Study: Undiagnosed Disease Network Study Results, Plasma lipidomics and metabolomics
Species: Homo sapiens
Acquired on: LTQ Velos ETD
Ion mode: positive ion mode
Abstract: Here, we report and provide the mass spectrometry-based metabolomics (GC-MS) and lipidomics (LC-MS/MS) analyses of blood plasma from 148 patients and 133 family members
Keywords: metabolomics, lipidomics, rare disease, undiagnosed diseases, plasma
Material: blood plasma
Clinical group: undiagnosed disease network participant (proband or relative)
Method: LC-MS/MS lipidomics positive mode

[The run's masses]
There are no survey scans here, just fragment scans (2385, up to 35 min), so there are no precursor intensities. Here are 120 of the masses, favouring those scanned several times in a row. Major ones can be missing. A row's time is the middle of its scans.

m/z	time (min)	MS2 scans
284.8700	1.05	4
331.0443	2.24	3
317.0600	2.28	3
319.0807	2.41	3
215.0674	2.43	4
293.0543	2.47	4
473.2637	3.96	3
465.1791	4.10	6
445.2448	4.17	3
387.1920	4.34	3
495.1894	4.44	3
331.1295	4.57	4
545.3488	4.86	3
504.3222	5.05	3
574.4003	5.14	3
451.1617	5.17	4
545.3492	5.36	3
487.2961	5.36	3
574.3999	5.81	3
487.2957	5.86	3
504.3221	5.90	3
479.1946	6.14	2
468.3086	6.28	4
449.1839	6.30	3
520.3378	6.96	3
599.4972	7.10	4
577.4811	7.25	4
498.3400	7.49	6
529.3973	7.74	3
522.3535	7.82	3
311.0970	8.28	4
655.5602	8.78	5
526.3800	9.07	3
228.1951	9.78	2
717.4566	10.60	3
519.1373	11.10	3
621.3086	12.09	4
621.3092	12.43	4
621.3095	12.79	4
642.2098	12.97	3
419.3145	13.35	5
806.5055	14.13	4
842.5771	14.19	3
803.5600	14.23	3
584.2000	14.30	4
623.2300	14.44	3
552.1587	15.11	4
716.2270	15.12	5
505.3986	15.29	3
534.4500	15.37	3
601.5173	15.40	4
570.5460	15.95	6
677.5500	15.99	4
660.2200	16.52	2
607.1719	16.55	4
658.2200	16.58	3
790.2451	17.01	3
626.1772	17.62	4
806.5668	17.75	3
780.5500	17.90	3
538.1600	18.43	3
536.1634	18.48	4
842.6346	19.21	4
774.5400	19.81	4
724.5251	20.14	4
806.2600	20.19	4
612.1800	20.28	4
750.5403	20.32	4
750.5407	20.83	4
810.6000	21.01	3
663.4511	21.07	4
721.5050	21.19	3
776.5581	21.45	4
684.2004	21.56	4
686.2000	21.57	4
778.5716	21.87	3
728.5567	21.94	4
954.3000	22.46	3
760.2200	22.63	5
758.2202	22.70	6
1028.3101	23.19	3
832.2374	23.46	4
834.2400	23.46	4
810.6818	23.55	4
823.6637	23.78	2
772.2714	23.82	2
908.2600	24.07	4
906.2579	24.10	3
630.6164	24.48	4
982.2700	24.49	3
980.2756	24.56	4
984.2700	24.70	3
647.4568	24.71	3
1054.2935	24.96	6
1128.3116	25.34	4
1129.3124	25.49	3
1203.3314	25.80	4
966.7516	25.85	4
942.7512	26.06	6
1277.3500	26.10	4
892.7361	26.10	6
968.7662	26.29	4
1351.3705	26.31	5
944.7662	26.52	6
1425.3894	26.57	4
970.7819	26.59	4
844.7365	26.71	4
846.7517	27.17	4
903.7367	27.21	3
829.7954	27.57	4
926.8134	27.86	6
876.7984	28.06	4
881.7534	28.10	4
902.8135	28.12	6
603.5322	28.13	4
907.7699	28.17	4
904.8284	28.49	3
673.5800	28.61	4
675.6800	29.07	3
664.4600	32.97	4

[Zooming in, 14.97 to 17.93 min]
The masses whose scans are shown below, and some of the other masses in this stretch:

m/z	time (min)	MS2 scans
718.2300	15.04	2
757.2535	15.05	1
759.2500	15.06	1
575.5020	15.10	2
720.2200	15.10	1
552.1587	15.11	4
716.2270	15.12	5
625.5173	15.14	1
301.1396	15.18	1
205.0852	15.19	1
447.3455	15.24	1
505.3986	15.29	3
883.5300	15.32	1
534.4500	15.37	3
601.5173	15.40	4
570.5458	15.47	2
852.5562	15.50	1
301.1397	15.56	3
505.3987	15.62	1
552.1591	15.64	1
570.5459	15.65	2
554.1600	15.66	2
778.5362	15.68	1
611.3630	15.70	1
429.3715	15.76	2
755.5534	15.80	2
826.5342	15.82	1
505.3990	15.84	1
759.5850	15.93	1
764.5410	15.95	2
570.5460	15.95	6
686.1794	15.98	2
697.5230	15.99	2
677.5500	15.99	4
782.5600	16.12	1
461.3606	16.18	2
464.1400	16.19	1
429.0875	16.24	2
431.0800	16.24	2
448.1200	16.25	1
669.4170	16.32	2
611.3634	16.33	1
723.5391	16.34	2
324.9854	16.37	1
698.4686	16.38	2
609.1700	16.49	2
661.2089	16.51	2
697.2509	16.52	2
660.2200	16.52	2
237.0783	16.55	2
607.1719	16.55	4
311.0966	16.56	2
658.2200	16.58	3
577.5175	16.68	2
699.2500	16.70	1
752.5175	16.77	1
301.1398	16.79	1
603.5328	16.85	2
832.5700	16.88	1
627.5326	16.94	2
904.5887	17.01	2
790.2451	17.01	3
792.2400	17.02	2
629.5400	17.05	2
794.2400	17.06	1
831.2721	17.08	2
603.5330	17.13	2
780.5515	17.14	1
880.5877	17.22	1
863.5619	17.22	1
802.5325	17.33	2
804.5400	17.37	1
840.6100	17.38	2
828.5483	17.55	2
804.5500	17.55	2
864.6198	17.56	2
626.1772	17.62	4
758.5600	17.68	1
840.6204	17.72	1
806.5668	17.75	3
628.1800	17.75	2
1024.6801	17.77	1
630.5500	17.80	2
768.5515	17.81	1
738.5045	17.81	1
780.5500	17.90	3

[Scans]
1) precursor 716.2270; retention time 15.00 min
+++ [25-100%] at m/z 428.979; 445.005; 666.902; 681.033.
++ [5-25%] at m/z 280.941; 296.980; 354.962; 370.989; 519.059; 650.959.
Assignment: Reads as siloxane background ion. This scan alone may not settle the call. Confidence 0.93.

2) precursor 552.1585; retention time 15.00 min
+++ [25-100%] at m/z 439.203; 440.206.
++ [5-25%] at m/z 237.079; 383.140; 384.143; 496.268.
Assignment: Reads as siloxane background ion. This scan alone may not settle the call. Confidence 0.93.

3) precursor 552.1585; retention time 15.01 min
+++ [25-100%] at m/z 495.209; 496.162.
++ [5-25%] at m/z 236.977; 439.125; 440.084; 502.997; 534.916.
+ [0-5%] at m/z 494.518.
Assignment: Reads as siloxane background ion. This scan alone may not settle the call. Confidence 0.93.

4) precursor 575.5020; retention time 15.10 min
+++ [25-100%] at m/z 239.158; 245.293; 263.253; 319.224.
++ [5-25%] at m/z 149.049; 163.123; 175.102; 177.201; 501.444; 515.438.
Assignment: Ion formula C37H67O4+; adduct and structure open. This scan alone may not settle the call.

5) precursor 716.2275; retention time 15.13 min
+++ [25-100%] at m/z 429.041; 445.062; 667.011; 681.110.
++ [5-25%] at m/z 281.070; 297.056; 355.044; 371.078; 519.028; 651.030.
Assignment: Reads as siloxane background ion. This scan alone may not settle the call. Confidence 0.93.

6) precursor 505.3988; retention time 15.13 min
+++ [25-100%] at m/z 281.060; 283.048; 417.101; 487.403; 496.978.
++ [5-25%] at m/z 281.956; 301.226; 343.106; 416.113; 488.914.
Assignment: Ion formula probably C30H53N2O4+. This scan alone may not settle the call. Much of the strong signal is not assigned to this ion.

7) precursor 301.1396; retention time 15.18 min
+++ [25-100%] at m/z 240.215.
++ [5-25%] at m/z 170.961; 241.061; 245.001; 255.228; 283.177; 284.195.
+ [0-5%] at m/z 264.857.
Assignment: Ion formula C16H22NaO4+; adduct and structure open. This ion alone may not settle the call.

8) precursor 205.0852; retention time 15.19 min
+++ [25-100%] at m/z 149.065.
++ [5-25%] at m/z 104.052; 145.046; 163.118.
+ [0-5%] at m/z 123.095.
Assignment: Ion formula probably C12H13O3+. This scan alone may not settle the call. Much of the strong signal is not assigned to this ion.

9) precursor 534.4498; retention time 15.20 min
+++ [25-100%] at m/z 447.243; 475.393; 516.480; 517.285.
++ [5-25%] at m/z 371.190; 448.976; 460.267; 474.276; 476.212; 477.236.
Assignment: Ion formula probably C33H60NO4+. This scan alone may not settle the call. Much of the strong signal is not assigned to this ion.

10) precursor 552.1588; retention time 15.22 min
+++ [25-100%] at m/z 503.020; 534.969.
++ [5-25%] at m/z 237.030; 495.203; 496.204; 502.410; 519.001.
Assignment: Reads as siloxane background ion. This scan alone may not settle the call. Confidence 0.93.

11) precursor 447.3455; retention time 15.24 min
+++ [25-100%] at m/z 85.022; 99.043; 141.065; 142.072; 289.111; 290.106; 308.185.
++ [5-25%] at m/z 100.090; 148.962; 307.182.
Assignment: Ion formula probably C28H47O4+. This scan alone may not settle the call. Much of the strong signal is not assigned to this ion.

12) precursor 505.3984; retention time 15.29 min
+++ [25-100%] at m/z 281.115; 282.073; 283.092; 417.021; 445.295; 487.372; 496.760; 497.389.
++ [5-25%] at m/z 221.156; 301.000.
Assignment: Ion formula probably C30H53N2O4+. This scan alone may not settle the call. Much of the strong signal is not assigned to this ion.

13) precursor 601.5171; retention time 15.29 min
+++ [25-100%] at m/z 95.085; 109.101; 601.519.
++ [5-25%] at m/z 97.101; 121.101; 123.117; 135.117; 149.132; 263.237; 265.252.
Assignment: Fragments: 109.101 C8H13+, 95.085 C7H11+. Ion C39H69O4+, likely [M+H-H2O]+ of C39H70O5; structure open. Confidence 0.84.

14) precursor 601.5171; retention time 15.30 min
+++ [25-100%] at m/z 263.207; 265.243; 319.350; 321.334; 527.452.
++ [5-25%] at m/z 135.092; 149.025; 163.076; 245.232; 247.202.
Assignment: Ion formula probably C39H69O4+. This scan alone may not settle the call. Much of the strong signal is not assigned to this ion.

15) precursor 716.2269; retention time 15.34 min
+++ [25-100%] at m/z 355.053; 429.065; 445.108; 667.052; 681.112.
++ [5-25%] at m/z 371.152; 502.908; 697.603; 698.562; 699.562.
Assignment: Reads as siloxane background ion. This scan alone may not settle the call. Confidence 0.93.

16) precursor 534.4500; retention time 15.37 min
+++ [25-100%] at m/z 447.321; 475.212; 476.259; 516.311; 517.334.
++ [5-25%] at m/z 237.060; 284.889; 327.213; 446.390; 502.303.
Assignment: Ion formula probably C33H60NO4+. This scan alone may not settle the call. Much of the strong signal is not assigned to this ion.

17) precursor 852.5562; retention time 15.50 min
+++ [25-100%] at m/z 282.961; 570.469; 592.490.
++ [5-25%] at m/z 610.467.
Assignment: Ion formula probably C43H83NO13P+. This ion alone may not settle the call.

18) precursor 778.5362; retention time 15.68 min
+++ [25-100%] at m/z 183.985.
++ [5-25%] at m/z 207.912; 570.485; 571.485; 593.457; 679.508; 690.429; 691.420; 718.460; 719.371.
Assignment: Ion formula probably C44H77NO8P+. This scan alone may not settle the call. Much of the strong signal is not assigned to this ion.

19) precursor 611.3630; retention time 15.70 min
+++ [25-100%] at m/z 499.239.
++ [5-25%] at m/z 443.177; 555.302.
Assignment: Precursor loses C4H8 to 555.302. Ion formula probably C40H52O3P+. Confidence 0.66. Likely class: Benzene and substituted derivatives.
Candidates for C40H51O3P [M+H]+, with the chance of each: CC(C)(C)c1ccc(OP(Oc2ccc(-c3ccccc3)cc2)Oc2ccc(C(C)(C)C)cc2C(C)(C)C)c(C(C)(C)C)c1 (in silico): 10%; not listed: 90%

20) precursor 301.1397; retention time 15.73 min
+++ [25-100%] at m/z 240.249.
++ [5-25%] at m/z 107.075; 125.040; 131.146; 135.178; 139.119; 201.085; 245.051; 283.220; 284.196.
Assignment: Ion formula probably C16H22NaO4+. This scan alone may not settle the call.

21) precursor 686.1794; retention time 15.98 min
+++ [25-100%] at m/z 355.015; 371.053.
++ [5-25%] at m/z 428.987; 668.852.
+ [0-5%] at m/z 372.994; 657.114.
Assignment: Reads as siloxane background ion. This scan alone may not settle the call. Confidence 0.93.

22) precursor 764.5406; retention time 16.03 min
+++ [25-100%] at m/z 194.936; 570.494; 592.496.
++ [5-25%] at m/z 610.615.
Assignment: Ion formula probably C40H79NO10P+. This scan alone may not settle the call.

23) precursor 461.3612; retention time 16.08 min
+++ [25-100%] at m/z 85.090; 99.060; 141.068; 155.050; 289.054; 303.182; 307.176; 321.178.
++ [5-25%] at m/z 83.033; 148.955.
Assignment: Ion formula probably C29H49O4+. This scan alone may not settle the call. Much of the strong signal is not assigned to this ion.

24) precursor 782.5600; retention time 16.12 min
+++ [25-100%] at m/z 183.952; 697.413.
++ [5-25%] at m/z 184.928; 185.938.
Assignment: Ion formula probably C44H79NO8P+. The selected precursor is its M+2 isotope peak.

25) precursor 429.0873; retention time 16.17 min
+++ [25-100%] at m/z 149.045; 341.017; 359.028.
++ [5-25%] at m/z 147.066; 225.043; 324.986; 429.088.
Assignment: Reads as siloxane background ion. Confidence 0.95.

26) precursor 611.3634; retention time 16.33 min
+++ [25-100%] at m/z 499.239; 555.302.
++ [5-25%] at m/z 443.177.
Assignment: Precursor loses C4H8 to 555.302. Peaks explained: 555.302 C36H44O3P+, 499.239 C32H36O3P+, 443.177 C28H28O3P+. Ion formula probably C40H52O3P+. Confidence 0.66. Likely class: Benzene and substituted derivatives.
Candidates for C40H51O3P [M+H]+, with the chance of each: CC(C)(C)c1ccc(OP(Oc2ccc(-c3ccccc3)cc2)Oc2ccc(C(C)(C)C)cc2C(C)(C)C)c(C(C)(C)C)c1 (in silico): 10%; not listed: 90%

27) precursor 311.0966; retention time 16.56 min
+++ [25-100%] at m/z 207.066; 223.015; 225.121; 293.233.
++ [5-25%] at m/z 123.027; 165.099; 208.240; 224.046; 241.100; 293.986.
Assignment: Reads as siloxane background ion. This scan alone may not settle the call. Confidence 0.93.

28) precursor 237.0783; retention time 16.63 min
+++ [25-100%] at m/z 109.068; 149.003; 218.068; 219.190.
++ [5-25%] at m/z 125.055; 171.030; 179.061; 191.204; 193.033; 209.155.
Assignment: Ion formula probably C12H14ClN2O+. This scan alone may not settle the call. Much of the strong signal is not assigned to this ion.

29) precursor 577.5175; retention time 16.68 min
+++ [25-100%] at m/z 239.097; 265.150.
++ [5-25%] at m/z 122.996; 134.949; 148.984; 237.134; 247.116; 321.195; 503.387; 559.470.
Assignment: Ion formula C37H69O4+; adduct and structure open. This scan alone may not settle the call. Much of the strong signal is not assigned to this ion.

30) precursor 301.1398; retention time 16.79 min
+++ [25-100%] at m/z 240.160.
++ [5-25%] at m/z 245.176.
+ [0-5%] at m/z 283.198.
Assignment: Ion formula C16H22NaO4+; adduct and structure open. This ion alone may not settle the call.

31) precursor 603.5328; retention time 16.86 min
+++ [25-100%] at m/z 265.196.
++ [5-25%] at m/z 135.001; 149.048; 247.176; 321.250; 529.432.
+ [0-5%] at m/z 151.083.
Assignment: Ion formula probably C39H71O4+.

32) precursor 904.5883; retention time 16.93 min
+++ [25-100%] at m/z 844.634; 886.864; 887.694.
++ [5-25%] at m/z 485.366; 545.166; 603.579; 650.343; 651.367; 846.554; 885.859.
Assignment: Ion formula probably C47H87NO13P+. This scan alone may not settle the call. Much of the strong signal is not assigned to this ion.

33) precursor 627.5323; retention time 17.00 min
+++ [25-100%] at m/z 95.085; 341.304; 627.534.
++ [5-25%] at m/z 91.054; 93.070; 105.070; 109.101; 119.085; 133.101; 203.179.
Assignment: Assigned product ions: 341.304 C21H41O3+, 119.085 C9H11+, 95.085 C7H11+. Ion formula probably C41H71O4+.

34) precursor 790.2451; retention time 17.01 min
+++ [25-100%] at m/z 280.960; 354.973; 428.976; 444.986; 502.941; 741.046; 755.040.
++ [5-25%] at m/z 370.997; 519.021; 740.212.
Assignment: Reads as siloxane background ion. This scan alone may not settle the call. Confidence 0.93.

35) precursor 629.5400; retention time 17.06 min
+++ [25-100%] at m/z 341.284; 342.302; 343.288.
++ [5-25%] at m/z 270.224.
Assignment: Ion formula probably C41H71O4+. The selected precursor is its M+2 isotope peak.

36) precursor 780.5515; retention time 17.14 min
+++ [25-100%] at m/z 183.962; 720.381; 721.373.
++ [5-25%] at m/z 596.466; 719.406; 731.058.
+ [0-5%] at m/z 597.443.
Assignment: Ion formula C44H79NO8P+; adduct and structure open. This scan alone may not settle the call. Much of the strong signal is not assigned to this ion.

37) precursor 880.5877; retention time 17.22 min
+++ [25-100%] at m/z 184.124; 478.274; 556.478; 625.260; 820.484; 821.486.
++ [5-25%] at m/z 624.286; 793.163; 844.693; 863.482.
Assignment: Ion formula probably C45H87NO13P+.

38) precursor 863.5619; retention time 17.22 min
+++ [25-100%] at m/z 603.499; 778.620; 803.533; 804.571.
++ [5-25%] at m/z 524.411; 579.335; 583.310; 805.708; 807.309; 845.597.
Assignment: Ion formula probably C45H84O13P+. This scan alone may not settle the call. Much of the strong signal is not assigned to this ion.

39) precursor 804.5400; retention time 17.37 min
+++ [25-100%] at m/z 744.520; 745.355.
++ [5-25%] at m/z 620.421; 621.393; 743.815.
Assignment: Precursor loses C2H4O2 to 744.520. Ion formula C44H78NNaO8P+; adduct and structure open. The selected precursor is its M+2 isotope peak.

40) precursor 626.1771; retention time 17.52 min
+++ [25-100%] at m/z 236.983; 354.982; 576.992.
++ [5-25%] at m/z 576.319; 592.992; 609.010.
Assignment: Reads as siloxane background ion. This scan alone may not settle the call. Confidence 0.93.

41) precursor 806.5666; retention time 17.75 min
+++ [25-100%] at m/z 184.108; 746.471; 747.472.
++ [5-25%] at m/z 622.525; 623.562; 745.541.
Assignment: Ion formula probably C46H81NO8P+. This scan alone may not settle the call. Much of the strong signal is not assigned to this ion.

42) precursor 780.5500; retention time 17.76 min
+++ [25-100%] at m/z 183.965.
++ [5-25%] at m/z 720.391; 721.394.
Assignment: Ion C44H79NO8P+, likely [M+H]+ of C44H78NO8P; structure open. Confidence 0.73.

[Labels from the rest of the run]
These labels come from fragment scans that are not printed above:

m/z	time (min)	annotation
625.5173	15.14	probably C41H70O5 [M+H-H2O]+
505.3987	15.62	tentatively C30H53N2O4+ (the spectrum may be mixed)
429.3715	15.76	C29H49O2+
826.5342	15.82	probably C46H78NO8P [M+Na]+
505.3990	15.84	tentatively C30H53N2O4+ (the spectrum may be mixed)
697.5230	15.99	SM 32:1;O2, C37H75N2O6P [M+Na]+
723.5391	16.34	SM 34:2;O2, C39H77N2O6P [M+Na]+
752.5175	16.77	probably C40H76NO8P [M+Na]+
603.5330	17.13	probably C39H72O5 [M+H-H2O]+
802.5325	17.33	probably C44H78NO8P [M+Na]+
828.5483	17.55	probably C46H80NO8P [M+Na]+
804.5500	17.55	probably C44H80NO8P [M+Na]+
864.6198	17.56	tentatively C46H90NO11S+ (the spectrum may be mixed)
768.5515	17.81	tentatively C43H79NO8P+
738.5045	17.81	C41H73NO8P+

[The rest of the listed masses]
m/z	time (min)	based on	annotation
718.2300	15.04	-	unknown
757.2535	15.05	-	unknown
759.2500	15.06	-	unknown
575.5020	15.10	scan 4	probably C37H67O4+
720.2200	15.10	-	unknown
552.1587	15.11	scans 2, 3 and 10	probably a siloxane background ion
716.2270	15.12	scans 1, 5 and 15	probably a siloxane background ion
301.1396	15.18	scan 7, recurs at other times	probably C16H22NaO4+ (perhaps background, or a peak's tail)
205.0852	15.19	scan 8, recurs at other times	tentatively C12H13O3+ (the spectrum may be mixed) (perhaps background, or a peak's tail)
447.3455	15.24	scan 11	tentatively C28H47O4+ (the spectrum may be mixed)
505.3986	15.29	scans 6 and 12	tentatively C30H53N2O4+ (the spectrum may be mixed)
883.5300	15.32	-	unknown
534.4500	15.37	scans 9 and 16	tentatively C33H60NO4+ (the spectrum may be mixed)
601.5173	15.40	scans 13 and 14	probably C39H70O5 [M+H-H2O]+
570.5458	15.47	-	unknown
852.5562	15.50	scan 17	tentatively C43H83NO13P+
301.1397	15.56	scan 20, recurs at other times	tentatively C16H22NaO4+ (perhaps background, or a peak's tail)
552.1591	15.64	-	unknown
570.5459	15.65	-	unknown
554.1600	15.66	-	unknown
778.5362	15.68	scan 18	tentatively C44H77NO8P+ (the spectrum may be mixed)
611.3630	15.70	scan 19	tentatively C40H52O3P+
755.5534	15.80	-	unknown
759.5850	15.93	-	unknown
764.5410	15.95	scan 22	tentatively C40H79NO10P+
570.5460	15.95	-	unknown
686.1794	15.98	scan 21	probably a siloxane background ion
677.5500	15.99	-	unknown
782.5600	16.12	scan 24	perhaps an isotope peak of C44H79NO8P+
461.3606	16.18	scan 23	tentatively C29H49O4+ (the spectrum may be mixed)
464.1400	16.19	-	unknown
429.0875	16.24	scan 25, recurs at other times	probably a siloxane background ion (perhaps background, or a peak's tail)
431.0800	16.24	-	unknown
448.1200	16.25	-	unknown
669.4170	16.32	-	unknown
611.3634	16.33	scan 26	tentatively C40H52O3P+
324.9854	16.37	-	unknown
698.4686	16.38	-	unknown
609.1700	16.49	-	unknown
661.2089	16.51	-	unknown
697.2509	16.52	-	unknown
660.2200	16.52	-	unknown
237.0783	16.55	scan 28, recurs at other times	tentatively C12H14ClN2O+ (the spectrum may be mixed) (perhaps background, or a peak's tail)
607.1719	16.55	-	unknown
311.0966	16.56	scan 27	probably a siloxane background ion
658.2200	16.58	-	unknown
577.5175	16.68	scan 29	probably C37H69O4+ (the spectrum may be mixed)
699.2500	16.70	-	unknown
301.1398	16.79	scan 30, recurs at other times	probably C16H22NaO4+ (perhaps background, or a peak's tail)
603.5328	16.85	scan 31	tentatively C39H71O4+
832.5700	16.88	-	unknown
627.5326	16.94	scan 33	tentatively C41H71O4+
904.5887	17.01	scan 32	tentatively C47H87NO13P+ (the spectrum may be mixed)
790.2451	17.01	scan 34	probably a siloxane background ion
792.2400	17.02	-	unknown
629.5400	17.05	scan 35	perhaps an isotope peak of C41H71O4+
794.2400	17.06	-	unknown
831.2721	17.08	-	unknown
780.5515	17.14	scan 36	probably C44H79NO8P+ (the spectrum may be mixed)
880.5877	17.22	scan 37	tentatively C45H87NO13P+
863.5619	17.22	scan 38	tentatively C45H84O13P+ (the spectrum may be mixed)
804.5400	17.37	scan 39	perhaps an isotope peak of C44H78NNaO8P+
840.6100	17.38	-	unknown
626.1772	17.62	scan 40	probably a siloxane background ion
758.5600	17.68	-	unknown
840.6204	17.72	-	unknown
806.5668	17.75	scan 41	tentatively C46H81NO8P+ (the spectrum may be mixed)
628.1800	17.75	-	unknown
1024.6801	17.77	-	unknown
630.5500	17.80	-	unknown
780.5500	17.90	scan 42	probably C44H78NO8P [M+H]+